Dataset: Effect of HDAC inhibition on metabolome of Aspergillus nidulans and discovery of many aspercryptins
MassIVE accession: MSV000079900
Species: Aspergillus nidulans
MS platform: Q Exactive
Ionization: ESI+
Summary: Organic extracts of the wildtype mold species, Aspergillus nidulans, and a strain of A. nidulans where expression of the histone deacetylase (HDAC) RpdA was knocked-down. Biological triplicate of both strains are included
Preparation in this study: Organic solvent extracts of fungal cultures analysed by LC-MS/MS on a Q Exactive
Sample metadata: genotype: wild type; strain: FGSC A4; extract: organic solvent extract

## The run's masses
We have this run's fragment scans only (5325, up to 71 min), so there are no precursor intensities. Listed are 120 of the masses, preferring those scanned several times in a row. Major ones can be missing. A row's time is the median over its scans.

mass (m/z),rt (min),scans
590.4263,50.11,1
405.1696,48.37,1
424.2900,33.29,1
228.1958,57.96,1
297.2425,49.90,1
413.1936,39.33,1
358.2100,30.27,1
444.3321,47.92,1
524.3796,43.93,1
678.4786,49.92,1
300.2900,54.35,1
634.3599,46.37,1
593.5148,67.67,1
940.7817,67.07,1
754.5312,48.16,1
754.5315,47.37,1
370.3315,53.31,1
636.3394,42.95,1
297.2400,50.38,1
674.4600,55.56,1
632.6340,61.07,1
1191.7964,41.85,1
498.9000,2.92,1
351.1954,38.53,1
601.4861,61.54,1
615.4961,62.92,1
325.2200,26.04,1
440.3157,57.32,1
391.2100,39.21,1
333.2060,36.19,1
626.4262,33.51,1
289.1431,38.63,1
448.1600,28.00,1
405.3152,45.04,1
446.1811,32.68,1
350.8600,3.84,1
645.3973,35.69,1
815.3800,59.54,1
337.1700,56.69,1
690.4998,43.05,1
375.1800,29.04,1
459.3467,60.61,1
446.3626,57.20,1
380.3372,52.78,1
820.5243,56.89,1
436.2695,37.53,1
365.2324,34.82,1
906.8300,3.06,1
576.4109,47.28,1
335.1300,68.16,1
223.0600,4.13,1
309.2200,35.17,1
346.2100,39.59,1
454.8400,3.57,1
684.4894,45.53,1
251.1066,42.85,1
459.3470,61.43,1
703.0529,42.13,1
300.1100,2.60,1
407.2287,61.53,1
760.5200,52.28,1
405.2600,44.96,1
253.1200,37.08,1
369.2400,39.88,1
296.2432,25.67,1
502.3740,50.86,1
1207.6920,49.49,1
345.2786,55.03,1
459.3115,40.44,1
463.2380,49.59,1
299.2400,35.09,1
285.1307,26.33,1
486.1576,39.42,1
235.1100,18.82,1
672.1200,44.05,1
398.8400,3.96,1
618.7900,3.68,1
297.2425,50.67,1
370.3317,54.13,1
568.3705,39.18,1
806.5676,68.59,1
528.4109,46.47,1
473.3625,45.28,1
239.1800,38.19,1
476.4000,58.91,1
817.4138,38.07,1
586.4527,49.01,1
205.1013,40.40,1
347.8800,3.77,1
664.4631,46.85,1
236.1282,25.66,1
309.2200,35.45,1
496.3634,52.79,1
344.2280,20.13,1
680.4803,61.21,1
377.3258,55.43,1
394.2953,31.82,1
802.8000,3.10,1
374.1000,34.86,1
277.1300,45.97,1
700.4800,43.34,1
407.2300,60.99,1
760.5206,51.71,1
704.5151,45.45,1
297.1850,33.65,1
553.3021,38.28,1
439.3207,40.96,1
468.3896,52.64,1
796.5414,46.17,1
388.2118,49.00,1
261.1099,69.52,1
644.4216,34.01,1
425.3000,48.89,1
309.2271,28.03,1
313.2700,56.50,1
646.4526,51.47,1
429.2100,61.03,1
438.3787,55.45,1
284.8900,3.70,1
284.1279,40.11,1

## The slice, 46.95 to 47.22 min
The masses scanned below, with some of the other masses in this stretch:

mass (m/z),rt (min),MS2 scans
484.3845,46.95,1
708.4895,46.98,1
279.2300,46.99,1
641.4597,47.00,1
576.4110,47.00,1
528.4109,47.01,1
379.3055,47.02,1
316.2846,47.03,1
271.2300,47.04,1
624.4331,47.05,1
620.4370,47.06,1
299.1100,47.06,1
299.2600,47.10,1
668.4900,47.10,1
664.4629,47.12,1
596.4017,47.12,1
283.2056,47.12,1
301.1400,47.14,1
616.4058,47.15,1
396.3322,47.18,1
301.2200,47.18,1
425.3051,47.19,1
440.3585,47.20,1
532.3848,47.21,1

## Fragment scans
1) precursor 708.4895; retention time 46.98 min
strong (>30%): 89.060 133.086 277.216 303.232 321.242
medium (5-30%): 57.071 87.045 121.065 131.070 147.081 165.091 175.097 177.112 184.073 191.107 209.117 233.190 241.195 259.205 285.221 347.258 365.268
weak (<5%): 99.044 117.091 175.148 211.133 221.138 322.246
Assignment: Tentatively Octoxynol-11, CC(C)(C)CC(C)(C)c1ccc(OCCOCCOCCOCCOCCOCCOCCOCCOCCOCCOCCO)cc1 (C36H66O12, [M+NH4]+). Estimated probability 0.55.
Candidates for C36H66O12 [M+NH4]+, with the chance of each:
  0.55 Octoxynol-11, CC(C)(C)CC(C)(C)c1ccc(OCCOCCOCCOCCOCCOCCOCCOCCOCCOCCOCCO)cc1
  0.08 CCCCCCCCc1ccc(OCCOCCOCCOCCOCCOCCOCCOCCOCCOCCOCCO)cc1
  0.37 other
Assigned peaks:
  365.268 = C22H37O4+
  347.258 = C22H35O3+
  321.242 = C20H33O3+
  303.232 = C20H31O2+
  285.221 = C20H29O+
  277.216 = C18H29O2+
  259.205 = C18H27O+
  241.195 = C18H25+
  233.190 = C16H25O+
  211.133 = C12H19O3+
  209.117 = C12H17O3+
  191.107 = C12H15O2+
  177.112 = C8H17O4+
  175.148 = C13H19+
  175.097 = C8H15O4+
  165.091 = C10H13O2+
  147.081 = C10H11O+
  133.086 = C6H13O3+
  131.070 = C6H11O3+
  121.065 = C8H9O+
  99.044 = C5H7O2+
  89.060 = C4H9O2+
  87.045 = C4H7O2+
  57.071 = C4H9+

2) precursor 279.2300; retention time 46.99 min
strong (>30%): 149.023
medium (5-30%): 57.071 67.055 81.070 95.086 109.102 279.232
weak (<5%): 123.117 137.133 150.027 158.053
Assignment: Ion formula probably C18H31O2+. Some main peaks are unassigned, so the spectrum may be mixed.

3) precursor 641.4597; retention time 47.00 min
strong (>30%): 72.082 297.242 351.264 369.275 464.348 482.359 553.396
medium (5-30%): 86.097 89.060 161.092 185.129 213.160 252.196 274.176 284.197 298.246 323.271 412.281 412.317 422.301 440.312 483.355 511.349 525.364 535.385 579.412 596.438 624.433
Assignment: C32H61N6O7+; most likely C32H57N5O7 as [M+NH4]+. No structure assigned. Estimated probability 1.00. Class: Peptidomimetics.
Candidates for C32H57N5O7 [M+NH4]+, with the chance of each:
  0.07 emericellamide F, CCCCCCCCC(C)C1CC(=O)NCC(=O)NC(C(C)C)C(=O)NC(CC(C)C)C(=O)NC(C)C(=O)NC(C)C(=O)O1
  0.03 emericellamide E, CCCCCCCCCC1OC(=O)C(C)NC(=O)C(C)NC(=O)C(CC(C)C)NC(=O)C(C(C)C)NC(=O)CNC(=O)C1C
  0.90 other
Assigned peaks:
  624.433 = C32H58N5O7+ (NH3 lost)
  596.438 = C31H58N5O6+ (CH3NO lost)
  579.412 = C31H55N4O6+ (CH6N2O lost)
  553.396 = C29H53N4O6+ (C3H8N2O lost)
  535.385 = C29H51N4O5+
  525.364 = C27H49N4O6+
  511.349 = C26H47N4O6+
  483.355 = C25H47N4O5+
  412.281 = C21H38N3O5+
  323.271 = C19H35N2O2+
  297.242 = C18H33O3+
  284.197 = C14H26N3O3+
  274.176 = C12H24N3O4+
  252.196 = C15H26NO2+
  213.160 = C11H21N2O2+
  185.129 = C9H17N2O2+
  161.092 = C6H13N2O3+
  86.097 = C5H12N+
  72.082 = C4H10N+

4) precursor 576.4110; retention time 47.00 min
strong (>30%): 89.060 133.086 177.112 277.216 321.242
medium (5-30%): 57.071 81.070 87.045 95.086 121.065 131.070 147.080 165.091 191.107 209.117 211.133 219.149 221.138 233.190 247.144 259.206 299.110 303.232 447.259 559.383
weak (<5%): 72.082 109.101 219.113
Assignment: Tentatively Anapoe-X-114, CC(C)(C)CC(C)(C)c1ccc(OCCOCCOCCOCCOCCOCCOCCOCCO)cc1 (C30H54O9, [M+NH4]+). Estimated probability 0.52.
Candidates for C30H54O9 [M+NH4]+, with the chance of each:
  0.52 Anapoe-X-114, CC(C)(C)CC(C)(C)c1ccc(OCCOCCOCCOCCOCCOCCOCCOCCO)cc1
  0.11 CCCCCCCCc1ccc(OCCOCCOCCOCCOCCOCCOCCOCCO)cc1
  0.37 other
Assigned peaks:
  447.259 = C22H39O9+
  303.232 = C20H31O2+
  277.216 = C18H29O2+
  259.206 = C18H27O+
  233.190 = C16H25O+
  221.138 = C10H21O5+
  211.133 = C12H19O3+
  209.117 = C12H17O3+
  191.107 = C12H15O2+
  177.112 = C8H17O4+
  165.091 = C10H13O2+
  147.080 = C10H11O+
  133.086 = C6H13O3+
  131.070 = C6H11O3+
  121.065 = C8H9O+
  109.101 = C8H13+
  95.086 = C7H11+
  89.060 = C4H9O2+
  87.045 = C4H7O2+
  81.070 = C6H9+
  57.071 = C4H9+

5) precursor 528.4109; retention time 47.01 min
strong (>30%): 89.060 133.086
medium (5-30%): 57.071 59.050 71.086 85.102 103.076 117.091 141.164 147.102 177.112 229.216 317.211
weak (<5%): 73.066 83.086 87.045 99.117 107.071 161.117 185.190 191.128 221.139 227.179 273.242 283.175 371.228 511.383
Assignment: [M+NH4]+ of C26H54O9; a weak lead is CCCCCCCCCCOCCOCCOCCOCCOCCOCCOCCOCCO or something close to it. Estimated probability 0.70. Class: Organooxygen compounds.
Assigned peaks:
  371.228 = C16H35O9+
  273.242 = C16H33O3+
  229.216 = C14H29O2+
  227.179 = C17H23+
  221.139 = C10H21O5+
  185.190 = C12H25O+
  177.112 = C8H17O4+
  147.102 = C7H15O3+
  141.164 = C10H21+
  133.086 = C6H13O3+
  117.091 = C6H13O2+
  103.076 = C5H11O2+
  89.060 = C4H9O2+
  87.045 = C4H7O2+
  85.102 = C6H13+
  73.066 = C4H9O+
  71.086 = C5H11+
  59.050 = C3H7O+
  57.071 = C4H9+

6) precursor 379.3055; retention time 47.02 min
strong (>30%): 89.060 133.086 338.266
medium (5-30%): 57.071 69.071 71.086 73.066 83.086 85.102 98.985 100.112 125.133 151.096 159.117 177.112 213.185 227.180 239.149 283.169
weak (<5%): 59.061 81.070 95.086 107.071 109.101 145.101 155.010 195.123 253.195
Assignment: [M+H]+ of C20H42O6; a weak lead is 2-[2-[2-[2-(2-decoxyethoxy)ethoxy]ethoxy]ethoxy]ethanol, CCCCCCCCCCOCCOCCOCCOCCOCCO or something close to it. Estimated probability 0.58. Class: Organooxygen compounds.
Assigned peaks:
  239.149 = C10H23O6+
  177.112 = C8H17O4+
  159.117 = C12H15+
  151.096 = C6H15O4+
  145.101 = C11H13+
  133.086 = C6H13O3+
  125.133 = C9H17+
  109.101 = C8H13+
  95.086 = C7H11+
  89.060 = C4H9O2+
  85.102 = C6H13+
  83.086 = C6H11+
  81.070 = C6H9+
  73.066 = C4H9O+
  71.086 = C5H11+
  69.071 = C5H9+
  57.071 = C4H9+

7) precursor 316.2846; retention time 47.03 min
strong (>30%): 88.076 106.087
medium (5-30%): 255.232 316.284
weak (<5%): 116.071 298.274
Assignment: Likely N,N-bis(2-hydroxyethyl)tetradecanamide, CCCCCCCCCCCCCC(=O)N(CCO)CCO or a close isomer (C18H37NO3, [M+H]+). Estimated probability 0.73. Class: Fatty Acyls.
Assigned peaks:
  316.284 = precursor
  255.232 = C16H31O2+ (C2H7NO lost)
  116.071 = C5H10NO2+
  106.087 = C4H12NO2+
  88.076 = C4H10NO+

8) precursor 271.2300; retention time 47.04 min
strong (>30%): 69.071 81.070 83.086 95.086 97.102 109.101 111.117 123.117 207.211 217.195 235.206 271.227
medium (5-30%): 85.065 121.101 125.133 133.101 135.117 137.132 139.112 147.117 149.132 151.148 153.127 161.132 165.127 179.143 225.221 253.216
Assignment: By mass alone: 69.071 C5H9+.

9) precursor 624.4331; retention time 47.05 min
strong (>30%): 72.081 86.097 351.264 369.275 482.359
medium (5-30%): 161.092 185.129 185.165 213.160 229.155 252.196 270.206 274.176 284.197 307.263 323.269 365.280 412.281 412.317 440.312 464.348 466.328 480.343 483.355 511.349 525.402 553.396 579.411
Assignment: [M+H]+ of C32H57N5O7; a weak lead is emericellamide F, CCCCCCCCC(C)C1CC(=O)NCC(=O)NC(C(C)C)C(=O)NC(CC(C)C)C(=O)NC(C)C(=O)NC(C)C(=O)O1 or something close to it. Estimated probability 0.51. Class: Peptidomimetics.
Candidates for C32H57N5O7 [M+H]+, with the chance of each:
  0.24 emericellamide F, CCCCCCCCC(C)C1CC(=O)NCC(=O)NC(C(C)C)C(=O)NC(CC(C)C)C(=O)NC(C)C(=O)NC(C)C(=O)O1
  0.11 emericellamide E, CCCCCCCCCC1OC(=O)C(C)NC(=O)C(C)NC(=O)C(CC(C)C)NC(=O)C(C(C)C)NC(=O)CNC(=O)C1C
  0.65 other
Assigned peaks:
  579.411 = C31H55N4O6+ (CH3NO lost)
  553.396 = C29H53N4O6+ (C3H5NO lost)
  525.402 = C28H53N4O5+ (C4H5NO2 lost)
  511.349 = C26H47N4O6+
  483.355 = C25H47N4O5+
  482.359 = C26H48N3O5+
  480.343 = C26H46N3O5+
  466.328 = C25H44N3O5+
  464.348 = C26H46N3O4+
  440.312 = C23H42N3O5+
  412.317 = C22H42N3O4+
  412.281 = C21H38N3O5+
  365.280 = C21H37N2O3+
  323.269 = C19H35N2O2+
  284.197 = C14H26N3O3+
  274.176 = C12H24N3O4+
  270.206 = C15H28NO3+
  252.196 = C15H26NO2+
  229.155 = C11H21N2O3+
  213.160 = C11H21N2O2+
  185.165 = C10H21N2O+
  185.129 = C9H17N2O2+
  161.092 = C6H13N2O3+
  86.097 = C5H12N+
  72.081 = C4H10N+

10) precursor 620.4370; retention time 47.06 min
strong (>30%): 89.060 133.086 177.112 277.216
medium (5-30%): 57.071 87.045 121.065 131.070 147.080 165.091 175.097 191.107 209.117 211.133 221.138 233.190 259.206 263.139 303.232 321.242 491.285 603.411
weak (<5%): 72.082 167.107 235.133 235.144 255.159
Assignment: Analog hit: Nonoxynol-9 | CCCCCCCCCc1ccc(OCCOCCOCCOCCOCCOCCOCCOCCOCCO)cc1 | [M+NH4]+ | delta -14.0157 | -CH2. So [M+NH4]+ of C32H58O10. Most simply one CH2 fewer (demethylated form or lower homolog), position undetermined. Treat the relationship as a lead only.
Assigned peaks:
  603.411 = C32H59O10+ (NH3 lost)
  491.285 = C24H43O10+
  321.242 = C20H33O3+
  277.216 = C18H29O2+
  259.206 = C18H27O+
  233.190 = C16H25O+
  221.138 = C10H21O5+
  211.133 = C12H19O3+
  209.117 = C12H17O3+
  191.107 = C12H15O2+
  177.112 = C8H17O4+
  175.097 = C8H15O4+
  165.091 = C10H13O2+
  147.080 = C10H11O+
  133.086 = C6H13O3+
  131.070 = C6H11O3+
  121.065 = C8H9O+
  89.060 = C4H9O2+
  87.045 = C4H7O2+
  57.071 = C4H9+

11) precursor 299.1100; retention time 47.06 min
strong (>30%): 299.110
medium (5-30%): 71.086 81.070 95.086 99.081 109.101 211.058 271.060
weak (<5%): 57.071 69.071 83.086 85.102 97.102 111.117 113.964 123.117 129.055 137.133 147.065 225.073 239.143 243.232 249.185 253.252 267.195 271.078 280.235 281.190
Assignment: Ion formula probably C12H20NaO7+. This ion alone may not settle the call. Estimated probability 0.58.
Assigned peaks:
  299.110 = precursor
  225.073 = C9H14NaO5+ (C3H6O2 lost)
  211.058 = C8H12NaO5+ (C4H8O2 lost)
  147.065 = C6H11O4+
  137.133 = C10H17+
  129.055 = C6H9O3+
  123.117 = C9H15+
  111.117 = C8H15+
  109.101 = C8H13+
  99.081 = C6H11O+
  97.102 = C7H13+
  95.086 = C7H11+
  85.102 = C6H13+
  83.086 = C6H11+
  81.070 = C6H9+
  71.086 = C5H11+
  69.071 = C5H9+
  57.071 = C4H9+

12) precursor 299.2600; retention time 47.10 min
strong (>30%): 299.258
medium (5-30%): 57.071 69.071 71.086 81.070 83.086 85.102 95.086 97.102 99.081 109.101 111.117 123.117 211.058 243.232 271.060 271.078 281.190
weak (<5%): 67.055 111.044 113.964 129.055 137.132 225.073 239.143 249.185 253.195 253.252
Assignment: By mass alone: 137.132 C10H17+, 129.055 C6H9O3+, 123.117 C9H15+, 111.117 C8H15+, 109.101 C8H13+, 99.081 C6H11O+, 97.102 C7H13+, 95.086 C7H11+, 85.102 C6H13+, 83.086 C6H11+, 81.070 C6H9+, 71.086 C5H11+, 69.071 C5H9+, 67.055 C5H7+.

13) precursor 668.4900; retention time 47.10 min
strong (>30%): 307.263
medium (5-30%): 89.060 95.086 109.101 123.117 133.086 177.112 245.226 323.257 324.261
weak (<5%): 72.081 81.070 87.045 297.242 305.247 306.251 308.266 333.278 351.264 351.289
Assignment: By mass alone: 133.086 C6H13O3+, 123.117 C9H15+, 109.101 C8H13+, 95.086 C7H11+, 89.060 C4H9O2+. Possible markers: 133.086 (polyethylene glycol unit), 89.060 (polyethylene glycol unit).

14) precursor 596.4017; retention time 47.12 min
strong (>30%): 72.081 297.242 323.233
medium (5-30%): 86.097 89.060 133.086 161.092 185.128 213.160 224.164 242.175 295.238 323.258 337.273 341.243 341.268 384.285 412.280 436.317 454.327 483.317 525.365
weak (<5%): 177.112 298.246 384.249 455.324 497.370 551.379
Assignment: C30H54N5O7+; most likely C30H53N5O7 as [M+H]+. No structure assigned. Estimated probability 0.85.
Assigned peaks:
  525.365 = C27H49N4O6+ (C3H5NO lost)
  497.370 = C26H49N4O5+ (C4H5NO2 lost)
  483.317 = C24H43N4O6+
  455.324 = C23H43N4O5+
  454.327 = C24H44N3O5+
  436.317 = C24H42N3O4+
  412.280 = C21H38N3O5+
  384.249 = C19H34N3O5+
  295.238 = C17H31N2O2+
  242.175 = C13H24NO3+
  224.164 = C13H22NO2+
  213.160 = C11H21N2O2+
  185.128 = C9H17N2O2+
  161.092 = C6H13N2O3+
  86.097 = C5H12N+
  72.081 = C4H10N+

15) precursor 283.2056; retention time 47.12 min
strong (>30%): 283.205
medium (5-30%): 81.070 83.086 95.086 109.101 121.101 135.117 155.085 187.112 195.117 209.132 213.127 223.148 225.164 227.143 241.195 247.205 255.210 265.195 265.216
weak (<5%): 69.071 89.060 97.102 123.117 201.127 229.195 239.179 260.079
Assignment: Ion formula C20H27O+; adduct and structure open. Estimated probability 1.00.
Assigned peaks:
  283.205 = precursor
  241.195 = C18H25+ (C2H2O lost)
  239.179 = C18H23+ (C2H4O lost)
  229.195 = C17H25+ (C3H2O lost)
  227.143 = C16H19O+ (C4H8 lost)
  225.164 = C17H21+ (C3H6O lost)
  223.148 = C17H19+ (C3H8O lost)
  213.127 = C15H17O+ (C5H10 lost)
  209.132 = C16H17+ (C4H10O lost)
  201.127 = C14H17O+ (C6H10 lost)
  195.117 = C15H15+ (C5H12O lost)
  187.112 = C13H15O+ (C7H12 lost)
  155.085 = C12H11+
  135.117 = C10H15+
  123.117 = C9H15+
  121.101 = C9H13+
  109.101 = C8H13+
  97.102 = C7H13+
  95.086 = C7H11+
  83.086 = C6H11+
  81.070 = C6H9+
  69.071 = C5H9+

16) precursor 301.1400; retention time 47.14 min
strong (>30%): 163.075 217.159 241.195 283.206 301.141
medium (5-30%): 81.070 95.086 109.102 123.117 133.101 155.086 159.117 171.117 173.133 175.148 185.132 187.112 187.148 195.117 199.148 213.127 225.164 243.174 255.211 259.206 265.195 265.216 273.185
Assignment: Ion formula probably C16H22NaO4+. This spectrum alone may not be enough to confirm it. Estimated probability 0.63.
Candidates for C16H22O4 [M+Na]+, with the chance of each:
  0.19 Dibutyl terephthalate, CCCCOC(=O)c1ccc(C(=O)OCCCC)cc1
  0.17 Dibutyl phthalate, CCCCOC(=O)c1ccccc1C(=O)OCCCC
  0.03 dibutyl benzene-1,3-dicarboxylate, CCCCOC(=O)c1cccc(C(=O)OCCCC)c1
  0.61 other
Assigned peaks:
  301.141 = precursor
  217.159 = C15H21O+ (CHNaO3 lost)
  213.127 = C15H17O+
  199.148 = C15H19+
  195.117 = C15H15+
  187.148 = C14H19+
  187.112 = C13H15O+
  185.132 = C14H17+
  175.148 = C13H19+
  173.133 = C13H17+
  171.117 = C13H15+
  163.075 = C10H11O2+
  159.117 = C12H15+
  155.086 = C12H11+
  133.101 = C10H13+
  123.117 = C9H15+
  109.102 = C8H13+
  95.086 = C7H11+
  81.070 = C6H9+

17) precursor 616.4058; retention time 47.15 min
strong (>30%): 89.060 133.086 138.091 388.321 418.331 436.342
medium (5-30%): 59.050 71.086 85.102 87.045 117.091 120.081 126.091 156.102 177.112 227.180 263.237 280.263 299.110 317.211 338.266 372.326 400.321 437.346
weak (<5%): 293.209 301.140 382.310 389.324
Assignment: Ion formula probably C32H58NO10+. A better scan would help confirm this. Estimated probability 0.69.
Assigned peaks:
  436.342 = C26H46NO4+
  418.331 = C26H44NO3+
  388.321 = C25H42NO2+
  280.263 = C18H34NO+
  227.180 = C17H23+
  177.112 = C8H17O4+
  156.102 = C8H14NO2+
  138.091 = C8H12NO+
  133.086 = C6H13O3+
  126.091 = C7H12NO+
  120.081 = C8H10N+
  117.091 = C6H13O2+
  89.060 = C4H9O2+
  87.045 = C4H7O2+
  85.102 = C6H13+
  71.086 = C5H11+
  59.050 = C3H7O+

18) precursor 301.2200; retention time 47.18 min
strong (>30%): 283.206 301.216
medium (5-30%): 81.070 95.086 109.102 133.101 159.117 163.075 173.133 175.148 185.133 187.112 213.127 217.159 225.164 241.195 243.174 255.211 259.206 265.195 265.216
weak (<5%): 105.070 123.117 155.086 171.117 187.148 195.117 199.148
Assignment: By mass alone: 123.117 C9H15+, 109.102 C8H13+, 95.086 C7H11+, 81.070 C6H9+.

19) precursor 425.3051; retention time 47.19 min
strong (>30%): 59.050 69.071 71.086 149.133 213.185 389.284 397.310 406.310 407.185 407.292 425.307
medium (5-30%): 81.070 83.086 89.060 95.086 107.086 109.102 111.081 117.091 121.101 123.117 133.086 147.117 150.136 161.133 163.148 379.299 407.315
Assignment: Ion formula probably C28H41O3+. Estimated probability 0.60.
Assigned peaks:
  425.307 = precursor
  397.310 = C27H41O2+ (CO lost)
  389.284 = C28H37O+ (2 H2O lost)
  379.299 = C27H39O+ (CH2O2 lost)
  213.185 = C13H25O2+
  163.148 = C12H19+
  161.133 = C12H17+
  149.133 = C11H17+
  147.117 = C11H15+
  123.117 = C9H15+
  121.101 = C9H13+
  117.091 = C6H13O2+
  111.081 = C7H11O+
  109.102 = C8H13+
  107.086 = C8H11+
  95.086 = C7H11+
  83.086 = C6H11+
  81.070 = C6H9+
  71.086 = C5H11+
  69.071 = C5H9+
  59.050 = C3H7O+

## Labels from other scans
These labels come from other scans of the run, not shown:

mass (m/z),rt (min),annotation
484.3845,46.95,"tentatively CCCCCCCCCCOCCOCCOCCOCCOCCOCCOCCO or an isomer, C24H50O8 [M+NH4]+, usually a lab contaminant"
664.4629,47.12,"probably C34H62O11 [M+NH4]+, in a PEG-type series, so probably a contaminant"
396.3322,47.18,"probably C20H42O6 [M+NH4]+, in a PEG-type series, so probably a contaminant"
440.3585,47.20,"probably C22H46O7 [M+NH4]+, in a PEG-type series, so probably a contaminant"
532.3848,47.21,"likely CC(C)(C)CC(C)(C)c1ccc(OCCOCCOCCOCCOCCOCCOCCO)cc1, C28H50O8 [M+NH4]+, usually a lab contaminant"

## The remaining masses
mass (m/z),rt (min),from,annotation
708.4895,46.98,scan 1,"tentatively Octoxynol-11, C36H66O12 [M+NH4]+, usually a lab contaminant"
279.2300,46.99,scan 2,tentatively C18H31O2+ (the spectrum may be mixed)
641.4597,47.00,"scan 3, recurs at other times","probably C32H57N5O7 [M+NH4]+ (perhaps background, or a peak's tail)"
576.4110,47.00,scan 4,"tentatively Anapoe-X-114, C30H54O9 [M+NH4]+, usually a lab contaminant"
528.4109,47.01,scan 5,"tentatively CCCCCCCCCCOCCOCCOCCOCCOCCOCCOCCOCCO or an isomer, C26H54O9 [M+NH4]+, usually a lab contaminant"
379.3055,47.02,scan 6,"tentatively 2-[2-[2-[2-(2-decoxyethoxy)ethoxy]ethoxy]ethoxy]ethanol or an isomer, C20H42O6 [M+H]+, usually a lab contaminant"
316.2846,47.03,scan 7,"likely N,N-bis(2-hydroxyethyl)tetradecanamide or an isomer, C18H37NO3 [M+H]+, usually a lab contaminant"
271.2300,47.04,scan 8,not assigned
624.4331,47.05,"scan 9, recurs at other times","tentatively emericellamide F or an isomer, C32H57N5O7 [M+H]+ (perhaps background, or a peak's tail)"
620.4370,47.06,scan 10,"probably C32H58O10 [M+NH4]+, in a PEG-type series, so probably a contaminant"
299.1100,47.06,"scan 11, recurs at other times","tentatively C12H20NaO7+ (perhaps background, or a peak's tail)"
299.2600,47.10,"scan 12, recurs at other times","not assigned (perhaps background, or a peak's tail)"
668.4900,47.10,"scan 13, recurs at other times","not assigned (perhaps background, or a peak's tail)"
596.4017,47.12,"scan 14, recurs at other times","probably C30H53N5O7 [M+H]+ (perhaps background, or a peak's tail)"
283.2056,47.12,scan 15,C20H27O+
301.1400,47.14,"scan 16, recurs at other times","tentatively C16H22NaO4+ (perhaps background, or a peak's tail)"
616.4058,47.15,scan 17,tentatively C32H58NO10+
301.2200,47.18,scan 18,not assigned
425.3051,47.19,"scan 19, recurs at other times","tentatively C28H41O3+ (perhaps background, or a peak's tail)"